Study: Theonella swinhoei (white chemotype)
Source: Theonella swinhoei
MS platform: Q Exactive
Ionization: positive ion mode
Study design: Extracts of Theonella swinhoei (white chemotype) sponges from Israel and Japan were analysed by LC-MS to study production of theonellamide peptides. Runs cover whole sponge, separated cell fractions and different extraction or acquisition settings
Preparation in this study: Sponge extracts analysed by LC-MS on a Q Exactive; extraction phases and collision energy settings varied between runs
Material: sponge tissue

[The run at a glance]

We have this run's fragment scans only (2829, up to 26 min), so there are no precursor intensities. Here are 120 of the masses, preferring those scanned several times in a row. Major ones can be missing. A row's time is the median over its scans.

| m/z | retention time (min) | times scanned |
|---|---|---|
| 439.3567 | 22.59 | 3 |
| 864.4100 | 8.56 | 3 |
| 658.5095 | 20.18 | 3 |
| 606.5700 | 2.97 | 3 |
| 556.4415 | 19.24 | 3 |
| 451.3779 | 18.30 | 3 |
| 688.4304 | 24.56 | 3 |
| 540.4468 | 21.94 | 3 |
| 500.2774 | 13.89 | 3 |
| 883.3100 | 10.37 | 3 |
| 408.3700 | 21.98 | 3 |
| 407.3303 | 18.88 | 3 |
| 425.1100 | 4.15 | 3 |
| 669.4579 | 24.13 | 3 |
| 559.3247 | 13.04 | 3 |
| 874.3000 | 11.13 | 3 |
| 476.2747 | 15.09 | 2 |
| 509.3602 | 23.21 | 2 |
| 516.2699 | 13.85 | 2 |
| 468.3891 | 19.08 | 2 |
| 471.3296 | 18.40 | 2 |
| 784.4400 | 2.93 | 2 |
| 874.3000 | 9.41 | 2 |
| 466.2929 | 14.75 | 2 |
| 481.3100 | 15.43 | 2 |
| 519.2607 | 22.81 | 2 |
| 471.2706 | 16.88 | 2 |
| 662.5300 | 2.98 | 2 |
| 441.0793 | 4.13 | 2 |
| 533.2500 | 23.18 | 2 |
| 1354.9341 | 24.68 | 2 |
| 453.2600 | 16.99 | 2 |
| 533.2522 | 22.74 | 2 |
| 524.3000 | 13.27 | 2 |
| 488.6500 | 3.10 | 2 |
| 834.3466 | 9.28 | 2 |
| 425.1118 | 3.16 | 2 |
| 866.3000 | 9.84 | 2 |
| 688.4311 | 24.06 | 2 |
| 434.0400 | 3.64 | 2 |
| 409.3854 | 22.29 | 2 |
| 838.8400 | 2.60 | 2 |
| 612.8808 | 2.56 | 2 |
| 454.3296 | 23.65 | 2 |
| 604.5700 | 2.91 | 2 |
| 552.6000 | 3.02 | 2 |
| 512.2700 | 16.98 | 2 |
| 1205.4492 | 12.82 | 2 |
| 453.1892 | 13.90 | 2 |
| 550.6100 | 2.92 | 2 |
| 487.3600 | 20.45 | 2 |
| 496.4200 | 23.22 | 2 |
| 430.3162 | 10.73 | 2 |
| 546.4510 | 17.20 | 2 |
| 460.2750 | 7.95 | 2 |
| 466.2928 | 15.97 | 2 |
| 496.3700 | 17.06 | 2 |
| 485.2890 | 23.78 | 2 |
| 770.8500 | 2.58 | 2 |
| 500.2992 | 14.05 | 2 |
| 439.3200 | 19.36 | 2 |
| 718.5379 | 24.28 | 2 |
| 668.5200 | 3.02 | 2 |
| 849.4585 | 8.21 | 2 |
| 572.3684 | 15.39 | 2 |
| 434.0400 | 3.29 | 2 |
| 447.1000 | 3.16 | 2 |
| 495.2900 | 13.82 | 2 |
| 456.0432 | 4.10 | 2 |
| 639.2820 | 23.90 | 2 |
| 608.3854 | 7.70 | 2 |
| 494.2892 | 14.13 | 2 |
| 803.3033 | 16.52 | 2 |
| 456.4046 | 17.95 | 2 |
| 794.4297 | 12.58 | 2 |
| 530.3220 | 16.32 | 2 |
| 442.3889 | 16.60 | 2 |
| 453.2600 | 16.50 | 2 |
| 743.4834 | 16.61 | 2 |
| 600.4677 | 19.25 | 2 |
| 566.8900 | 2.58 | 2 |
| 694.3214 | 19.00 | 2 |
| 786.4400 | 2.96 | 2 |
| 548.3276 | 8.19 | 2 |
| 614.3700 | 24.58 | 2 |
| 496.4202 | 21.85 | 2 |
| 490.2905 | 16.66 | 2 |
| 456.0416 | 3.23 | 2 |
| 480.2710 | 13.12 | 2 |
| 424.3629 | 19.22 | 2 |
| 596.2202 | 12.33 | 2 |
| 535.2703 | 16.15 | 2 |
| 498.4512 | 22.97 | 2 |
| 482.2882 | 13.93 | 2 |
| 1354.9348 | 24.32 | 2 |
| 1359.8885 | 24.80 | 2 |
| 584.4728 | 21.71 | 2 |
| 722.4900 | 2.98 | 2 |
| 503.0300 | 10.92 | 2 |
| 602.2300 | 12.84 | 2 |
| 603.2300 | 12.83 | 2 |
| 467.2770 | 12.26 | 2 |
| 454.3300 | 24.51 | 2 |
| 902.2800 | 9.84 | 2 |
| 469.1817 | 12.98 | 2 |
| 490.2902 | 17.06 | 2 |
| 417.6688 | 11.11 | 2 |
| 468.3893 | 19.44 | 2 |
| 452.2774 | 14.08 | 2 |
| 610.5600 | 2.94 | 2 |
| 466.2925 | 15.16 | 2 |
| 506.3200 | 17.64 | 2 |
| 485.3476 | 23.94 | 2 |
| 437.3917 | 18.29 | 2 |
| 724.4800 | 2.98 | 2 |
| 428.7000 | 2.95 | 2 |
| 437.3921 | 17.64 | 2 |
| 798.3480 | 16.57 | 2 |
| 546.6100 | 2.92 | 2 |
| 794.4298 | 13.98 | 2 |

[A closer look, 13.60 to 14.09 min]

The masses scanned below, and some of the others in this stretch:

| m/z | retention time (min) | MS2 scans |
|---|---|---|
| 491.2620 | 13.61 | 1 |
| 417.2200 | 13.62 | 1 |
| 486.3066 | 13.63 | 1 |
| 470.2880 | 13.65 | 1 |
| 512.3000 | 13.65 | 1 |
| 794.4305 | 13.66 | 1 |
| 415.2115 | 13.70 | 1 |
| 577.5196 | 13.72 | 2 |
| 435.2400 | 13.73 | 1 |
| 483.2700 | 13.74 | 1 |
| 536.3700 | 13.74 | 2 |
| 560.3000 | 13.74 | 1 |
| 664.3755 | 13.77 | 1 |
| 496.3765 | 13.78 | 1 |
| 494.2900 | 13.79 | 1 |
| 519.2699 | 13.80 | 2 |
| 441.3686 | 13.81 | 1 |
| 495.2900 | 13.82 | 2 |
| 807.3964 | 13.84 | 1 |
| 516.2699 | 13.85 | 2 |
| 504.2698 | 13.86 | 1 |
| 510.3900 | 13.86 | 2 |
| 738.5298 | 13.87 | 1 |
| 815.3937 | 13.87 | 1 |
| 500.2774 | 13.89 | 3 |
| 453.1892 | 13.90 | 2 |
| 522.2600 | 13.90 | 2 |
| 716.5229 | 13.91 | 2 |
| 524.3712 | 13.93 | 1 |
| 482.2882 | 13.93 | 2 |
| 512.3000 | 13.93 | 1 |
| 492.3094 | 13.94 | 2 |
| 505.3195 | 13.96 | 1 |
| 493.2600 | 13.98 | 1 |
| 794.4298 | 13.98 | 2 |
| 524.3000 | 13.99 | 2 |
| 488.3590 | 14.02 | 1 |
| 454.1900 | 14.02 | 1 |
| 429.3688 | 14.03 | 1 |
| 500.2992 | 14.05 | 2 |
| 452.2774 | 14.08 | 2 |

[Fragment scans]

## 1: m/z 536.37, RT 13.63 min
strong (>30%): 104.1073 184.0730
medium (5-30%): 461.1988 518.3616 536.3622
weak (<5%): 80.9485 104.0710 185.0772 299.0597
Lipid: LPC 19:1 (C27H54NO7P, [M+H]+).
Fragment ions:
  518.3616 C27H53NO6P+ loss of H2O
  184.0730 C5H15NO4P+
  104.1073 C5H14NO+

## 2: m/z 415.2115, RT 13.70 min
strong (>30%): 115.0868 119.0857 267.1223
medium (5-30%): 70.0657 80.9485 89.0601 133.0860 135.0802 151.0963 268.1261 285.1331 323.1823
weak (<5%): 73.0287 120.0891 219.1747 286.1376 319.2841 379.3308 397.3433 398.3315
Low-mass fragments fit 133.0860 C6H13O3+, 119.0857 C9H11+, 115.0868 C5H11N2O+, 89.0601 C4H9O2+, 70.0657 C4H8N+.

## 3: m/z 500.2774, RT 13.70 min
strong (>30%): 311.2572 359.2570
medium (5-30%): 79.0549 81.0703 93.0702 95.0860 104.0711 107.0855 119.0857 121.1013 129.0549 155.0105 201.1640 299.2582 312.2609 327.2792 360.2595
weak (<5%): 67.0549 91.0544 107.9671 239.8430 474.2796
Lipid: LPE 20:5 (C25H42NO7P, [M+H]+).
Fragment ions:
  299.2582 C18H35O3+
  201.1640 C15H21+
  155.0105 C3H8O5P+
  129.0549 C6H9O3+
  121.1013 C9H13+
  119.0857 C9H11+
  107.0855 C8H11+
  104.0711 C4H10NO2+
  95.0860 C7H11+
  93.0702 C7H9+
  91.0544 C7H7+
  81.0703 C6H9+
  79.0549 C6H7+
  67.0549 C5H7+

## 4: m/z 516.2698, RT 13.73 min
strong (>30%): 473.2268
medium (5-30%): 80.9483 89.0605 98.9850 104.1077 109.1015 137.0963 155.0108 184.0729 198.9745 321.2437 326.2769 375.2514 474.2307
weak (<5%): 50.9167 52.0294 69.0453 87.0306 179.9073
Low-mass fragments fit 137.0963 C9H13O+, 109.1015 C8H13+, 104.1077 C5H14NO+, 89.0605 C4H9O2+.

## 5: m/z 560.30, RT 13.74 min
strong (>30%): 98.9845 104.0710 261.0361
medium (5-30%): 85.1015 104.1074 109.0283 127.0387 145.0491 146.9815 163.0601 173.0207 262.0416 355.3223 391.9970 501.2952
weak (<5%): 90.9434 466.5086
Low-mass fragments fit 104.1074 C5H14NO+, 104.0710 C4H10NO2+, 85.1015 C6H13+.

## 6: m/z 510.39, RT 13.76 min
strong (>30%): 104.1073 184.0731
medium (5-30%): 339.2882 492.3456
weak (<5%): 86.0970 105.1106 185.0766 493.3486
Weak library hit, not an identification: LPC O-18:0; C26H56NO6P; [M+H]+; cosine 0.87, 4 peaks. Low-mass fragments fit 104.1073 C5H14NO+. Commonly read as 104.1073 (choline), though other structures fit.

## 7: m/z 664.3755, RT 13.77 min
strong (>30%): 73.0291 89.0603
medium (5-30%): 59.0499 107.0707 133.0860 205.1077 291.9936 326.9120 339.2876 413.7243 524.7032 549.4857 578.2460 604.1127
Low-mass fragments fit 133.0860 C6H13O3+, 107.0707 C4H11O3+, 89.0603 C4H9O2+, 73.0291 C3H5O2+, 59.0499 C3H7O+. Commonly read as 133.0860 (polyethylene glycol unit), 89.0603 (polyethylene glycol unit), though other structures fit.

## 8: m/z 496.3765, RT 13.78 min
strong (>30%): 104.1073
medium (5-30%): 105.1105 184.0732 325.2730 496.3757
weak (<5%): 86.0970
Low-mass fragments fit 104.1073 C5H14NO+. Commonly read as 104.1073 (choline), though other structures fit.

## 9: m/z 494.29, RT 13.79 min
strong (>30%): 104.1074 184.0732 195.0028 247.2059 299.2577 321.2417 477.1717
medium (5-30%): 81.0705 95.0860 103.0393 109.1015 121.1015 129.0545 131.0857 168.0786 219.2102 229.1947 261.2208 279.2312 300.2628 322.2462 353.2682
Low-mass fragments fit 131.0857 C10H11+, 121.1015 C9H13+, 109.1015 C8H13+, 104.1074 C5H14NO+, 103.0393 C4H7O3+, 95.0860 C7H11+, 81.0705 C6H9+. Commonly read as 104.1074 (choline), though other structures fit.

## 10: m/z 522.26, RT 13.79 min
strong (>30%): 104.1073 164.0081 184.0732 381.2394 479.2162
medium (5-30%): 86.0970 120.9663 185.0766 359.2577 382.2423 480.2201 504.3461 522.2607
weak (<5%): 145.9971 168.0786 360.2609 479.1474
Appears at about the same time as scan 3, and together they fit one molecule, C25H42NO7P, as [M+H]+ there and [M+Na]+ here. From this scan alone: Low-mass fragments fit 104.1073 C5H14NO+, 86.0970 C5H12N+. Commonly read as 104.1073 (choline), though other structures fit.

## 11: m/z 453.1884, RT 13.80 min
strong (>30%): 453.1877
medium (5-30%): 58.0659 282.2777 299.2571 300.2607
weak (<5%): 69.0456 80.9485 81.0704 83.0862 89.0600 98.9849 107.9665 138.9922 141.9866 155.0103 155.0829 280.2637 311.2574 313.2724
Low-mass fragments fit 89.0600 C4H9O2+, 83.0862 C6H11+, 81.0704 C6H9+, 58.0659 C3H8N+.

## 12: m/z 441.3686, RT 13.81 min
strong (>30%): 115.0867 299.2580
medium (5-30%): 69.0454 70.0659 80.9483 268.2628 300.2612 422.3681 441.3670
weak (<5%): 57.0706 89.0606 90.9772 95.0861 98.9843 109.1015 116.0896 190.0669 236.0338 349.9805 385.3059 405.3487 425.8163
Low-mass fragments fit 115.0867 C5H11N2O+, 70.0659 C4H8N+, 69.0454 C3H5N2+.

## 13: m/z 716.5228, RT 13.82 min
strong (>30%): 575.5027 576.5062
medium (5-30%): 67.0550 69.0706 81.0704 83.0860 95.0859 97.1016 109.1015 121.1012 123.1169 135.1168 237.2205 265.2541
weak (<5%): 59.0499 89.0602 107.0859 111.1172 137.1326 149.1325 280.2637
Fragments are those of a phosphatidylethanolamine. Mass fits PE 34:2, C39H74NO8P, as [M+H]+.
Fragment ions:
  280.2637 C18H34NO+
  265.2541 C18H33O+
  135.1168 C10H15+
  123.1169 C9H15+
  121.1012 C9H13+
  111.1172 C8H15+
  109.1015 C8H13+
  97.1016 C7H13+
  95.0859 C7H11+
  83.0860 C6H11+
  81.0704 C6H9+
  69.0706 C5H9+
  67.0550 C5H7+

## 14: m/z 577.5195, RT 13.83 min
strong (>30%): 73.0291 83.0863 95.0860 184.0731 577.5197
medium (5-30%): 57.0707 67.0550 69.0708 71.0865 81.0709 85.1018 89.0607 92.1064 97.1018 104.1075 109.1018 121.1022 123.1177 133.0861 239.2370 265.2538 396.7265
Low-mass fragments fit 133.0861 C6H13O3+, 123.1177 C9H15+, 109.1018 C8H13+, 104.1075 C5H14NO+, 97.1018 C7H13+, 95.0860 C7H11+, 85.1018 C6H13+, 83.0863 C6H11+, 73.0291 C3H5O2+, 67.0550 C5H7+. Commonly read as 133.0861 (polyethylene glycol unit), though other structures fit.

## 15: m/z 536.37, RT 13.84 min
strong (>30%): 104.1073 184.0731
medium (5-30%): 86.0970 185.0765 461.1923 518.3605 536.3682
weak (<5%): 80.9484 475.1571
Lipid: LPC 19:1 (C27H54NO7P, [M+H]+).
Fragment ions:
  536.3682 C27H55NO7P+ precursor
  518.3605 C27H53NO6P+ loss of H2O
  184.0731 C5H15NO4P+
  104.1073 C5H14NO+
  86.0970 C5H12N+

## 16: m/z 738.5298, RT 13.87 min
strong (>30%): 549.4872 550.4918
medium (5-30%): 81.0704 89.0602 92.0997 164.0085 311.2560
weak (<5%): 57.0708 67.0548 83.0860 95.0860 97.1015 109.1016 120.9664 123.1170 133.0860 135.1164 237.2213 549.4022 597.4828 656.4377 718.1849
[M+NH4]+ of PG 32:1, C38H73O10P (rule-based lipid annotation).
Fragment ions:
  549.4872 C35H65O4+
  237.2213 C16H29O+
  95.0860 C7H11+
  81.0704 C6H9+

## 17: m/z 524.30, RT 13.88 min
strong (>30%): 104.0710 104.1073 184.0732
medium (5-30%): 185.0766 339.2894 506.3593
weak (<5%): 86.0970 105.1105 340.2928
Low-mass fragments fit 104.1073 C5H14NO+, 104.0710 C4H10NO2+. Commonly read as 104.1073 (choline), though other structures fit.

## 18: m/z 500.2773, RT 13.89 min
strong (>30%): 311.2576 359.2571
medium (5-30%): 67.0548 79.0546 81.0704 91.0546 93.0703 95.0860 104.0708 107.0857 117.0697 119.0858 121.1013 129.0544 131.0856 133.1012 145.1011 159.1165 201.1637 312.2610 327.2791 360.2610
[M+H]+ of LPE 20:5, C25H42NO7P (rule-based lipid annotation).
Fragment ions:
  201.1637 C15H21+
  159.1165 C12H15+
  145.1011 C11H13+
  133.1012 C10H13+
  131.0856 C10H11+
  129.0544 C6H9O3+
  121.1013 C9H13+
  119.0858 C9H11+
  117.0697 C9H9+
  107.0857 C8H11+
  104.0708 C4H10NO2+
  95.0860 C7H11+
  93.0703 C7H9+
  91.0546 C7H7+
  81.0704 C6H9+
  79.0546 C6H7+
  67.0548 C5H7+

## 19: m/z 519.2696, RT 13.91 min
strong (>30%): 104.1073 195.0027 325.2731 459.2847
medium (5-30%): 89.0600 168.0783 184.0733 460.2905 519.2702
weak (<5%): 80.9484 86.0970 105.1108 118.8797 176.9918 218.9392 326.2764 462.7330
Low-mass fragments fit 104.1073 C5H14NO+, 89.0600 C4H9O2+. Commonly read as 104.1073 (choline), though other structures fit.

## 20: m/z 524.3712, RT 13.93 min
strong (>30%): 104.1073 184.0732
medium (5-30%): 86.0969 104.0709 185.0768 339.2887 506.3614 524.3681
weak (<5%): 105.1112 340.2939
[M+H]+ of LPC 18:0, C26H54NO7P (rule-based lipid annotation).
Fragment ions:
  524.3681 C26H55NO7P+ precursor
  506.3614 C26H53NO6P+ loss of H2O
  184.0732 C5H15NO4P+
  104.1073 C5H14NO+
  104.0709 C4H10NO2+
  86.0969 C5H12N+

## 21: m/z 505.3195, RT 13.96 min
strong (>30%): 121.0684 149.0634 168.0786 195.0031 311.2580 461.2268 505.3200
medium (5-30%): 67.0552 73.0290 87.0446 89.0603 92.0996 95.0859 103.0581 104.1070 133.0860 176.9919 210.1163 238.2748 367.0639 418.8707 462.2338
Low-mass fragments fit 133.0860 C6H13O3+, 104.1070 C5H14NO+, 95.0859 C7H11+, 89.0603 C4H9O2+, 87.0446 C4H7O2+, 73.0290 C3H5O2+. Commonly read as 89.0603 (polyethylene glycol unit), though other structures fit.

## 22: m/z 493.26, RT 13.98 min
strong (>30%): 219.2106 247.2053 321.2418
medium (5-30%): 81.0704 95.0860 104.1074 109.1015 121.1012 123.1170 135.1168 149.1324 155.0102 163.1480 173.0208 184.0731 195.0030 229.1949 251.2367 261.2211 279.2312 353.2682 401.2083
Low-mass fragments fit 163.1480 C12H19+, 149.1324 C11H17+, 135.1168 C10H15+, 123.1170 C9H15+, 121.1012 C9H13+, 109.1015 C8H13+, 104.1074 C5H14NO+, 95.0860 C7H11+, 81.0704 C6H9+. Commonly read as 104.1074 (choline), though other structures fit.

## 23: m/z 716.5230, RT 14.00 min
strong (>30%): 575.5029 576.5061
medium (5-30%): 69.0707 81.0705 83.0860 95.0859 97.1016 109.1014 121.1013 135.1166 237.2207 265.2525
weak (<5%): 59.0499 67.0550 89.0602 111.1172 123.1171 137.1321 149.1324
Level 3: PE 34:2 | C39H74NO8P | [M+H]+.
Fragment ions:
  575.5029 C37H67O4+
  265.2525 C18H33O+
  135.1166 C10H15+
  123.1171 C9H15+
  121.1013 C9H13+
  111.1172 C8H15+
  109.1014 C8H13+
  97.1016 C7H13+
  95.0859 C7H11+
  83.0860 C6H11+
  81.0705 C6H9+
  69.0707 C5H9+
  67.0550 C5H7+

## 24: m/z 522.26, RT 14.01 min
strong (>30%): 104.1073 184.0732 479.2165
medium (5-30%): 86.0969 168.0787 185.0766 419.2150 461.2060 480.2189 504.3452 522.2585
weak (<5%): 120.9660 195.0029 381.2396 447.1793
This mass peaks at the same time as that of scan 3, and together they fit one molecule, C25H42NO7P, as [M+H]+ there and [M+Na]+ here. Without that clue: Low-mass fragments fit 104.1073 C5H14NO+, 86.0969 C5H12N+. Commonly read as 104.1073 (choline), though other structures fit.

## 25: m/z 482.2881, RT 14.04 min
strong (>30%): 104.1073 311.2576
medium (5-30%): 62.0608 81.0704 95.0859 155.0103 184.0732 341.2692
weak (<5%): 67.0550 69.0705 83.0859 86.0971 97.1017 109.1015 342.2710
Low-mass fragments fit 104.1073 C5H14NO+, 95.0859 C7H11+, 81.0704 C6H9+, 62.0608 C2H8NO+. Commonly read as 104.1073 (choline), though other structures fit.

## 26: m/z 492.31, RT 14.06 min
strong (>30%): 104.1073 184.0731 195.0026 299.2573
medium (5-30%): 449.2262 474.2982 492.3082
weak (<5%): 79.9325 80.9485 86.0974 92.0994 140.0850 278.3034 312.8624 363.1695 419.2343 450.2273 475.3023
Fragments are those of a lysophosphatidylcholine. Mass fits LPC 16:2, C24H46NO7P, as [M+H]+. Double-bond position and branching are not determined.
Fragment ions:
  492.3082 C24H47NO7P+ precursor
  474.2982 C24H45NO6P+ loss of H2O
  184.0731 C5H15NO4P+
  104.1073 C5H14NO+

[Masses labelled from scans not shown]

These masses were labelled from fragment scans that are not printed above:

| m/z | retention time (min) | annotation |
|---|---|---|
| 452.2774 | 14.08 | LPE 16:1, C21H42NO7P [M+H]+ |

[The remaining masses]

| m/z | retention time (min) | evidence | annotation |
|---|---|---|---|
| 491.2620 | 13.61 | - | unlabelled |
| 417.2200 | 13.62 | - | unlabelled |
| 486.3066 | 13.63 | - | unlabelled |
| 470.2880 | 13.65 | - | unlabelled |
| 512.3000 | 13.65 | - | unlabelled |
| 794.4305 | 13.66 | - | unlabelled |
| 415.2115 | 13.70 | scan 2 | unlabelled |
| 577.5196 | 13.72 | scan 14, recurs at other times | unlabelled (perhaps background, or a peak's tail) |
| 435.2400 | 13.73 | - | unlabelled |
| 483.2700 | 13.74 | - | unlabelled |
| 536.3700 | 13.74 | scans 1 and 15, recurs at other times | LPC 19:1, C27H54NO7P [M+H]+ (perhaps background, or a peak's tail) |
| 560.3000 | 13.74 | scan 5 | unlabelled |
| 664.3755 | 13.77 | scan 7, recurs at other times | unlabelled (perhaps background, or a peak's tail) |
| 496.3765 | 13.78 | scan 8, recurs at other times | unlabelled (perhaps background, or a peak's tail) |
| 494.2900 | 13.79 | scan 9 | unlabelled |
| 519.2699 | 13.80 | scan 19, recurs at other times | unlabelled (perhaps background, or a peak's tail) |
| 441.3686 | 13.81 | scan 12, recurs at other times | unlabelled (perhaps background, or a peak's tail) |
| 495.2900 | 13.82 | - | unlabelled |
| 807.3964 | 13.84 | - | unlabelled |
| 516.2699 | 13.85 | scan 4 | unlabelled |
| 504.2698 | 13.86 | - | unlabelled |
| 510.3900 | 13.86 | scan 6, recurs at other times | unlabelled (perhaps background, or a peak's tail) |
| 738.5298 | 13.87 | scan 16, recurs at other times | PG 32:1 or its isomer BMP, C38H73O10P [M+NH4]+ (perhaps background, or a peak's tail) |
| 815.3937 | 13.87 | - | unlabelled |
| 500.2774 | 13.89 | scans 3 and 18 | LPE 20:5, C25H42NO7P [M+H]+ |
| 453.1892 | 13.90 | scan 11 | unlabelled |
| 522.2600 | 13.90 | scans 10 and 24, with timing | probably [M+Na]+ of the molecule that gives 500.2774 (LPE 20:5) |
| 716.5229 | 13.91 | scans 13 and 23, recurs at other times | PE 34:2, C39H74NO8P [M+H]+ (perhaps background, or a peak's tail) |
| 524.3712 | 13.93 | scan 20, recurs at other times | LPC 18:0, C26H54NO7P [M+H]+ (perhaps background, or a peak's tail) |
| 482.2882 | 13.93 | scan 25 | unlabelled |
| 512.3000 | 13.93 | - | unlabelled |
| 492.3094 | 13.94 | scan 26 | LPC 16:2, C24H46NO7P [M+H]+ |
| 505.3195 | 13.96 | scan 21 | unlabelled |
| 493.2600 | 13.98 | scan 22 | unlabelled |
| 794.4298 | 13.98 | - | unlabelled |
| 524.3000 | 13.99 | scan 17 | unlabelled |
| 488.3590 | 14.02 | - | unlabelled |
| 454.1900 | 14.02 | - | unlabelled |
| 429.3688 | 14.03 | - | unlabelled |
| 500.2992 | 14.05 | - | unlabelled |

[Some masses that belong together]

- At 13.89 min, 2 masses probably come from one molecule, LPE 20:5 (C25H42NO7P): 500.2774 [M+H]+ and 522.2600 [M+Na]+.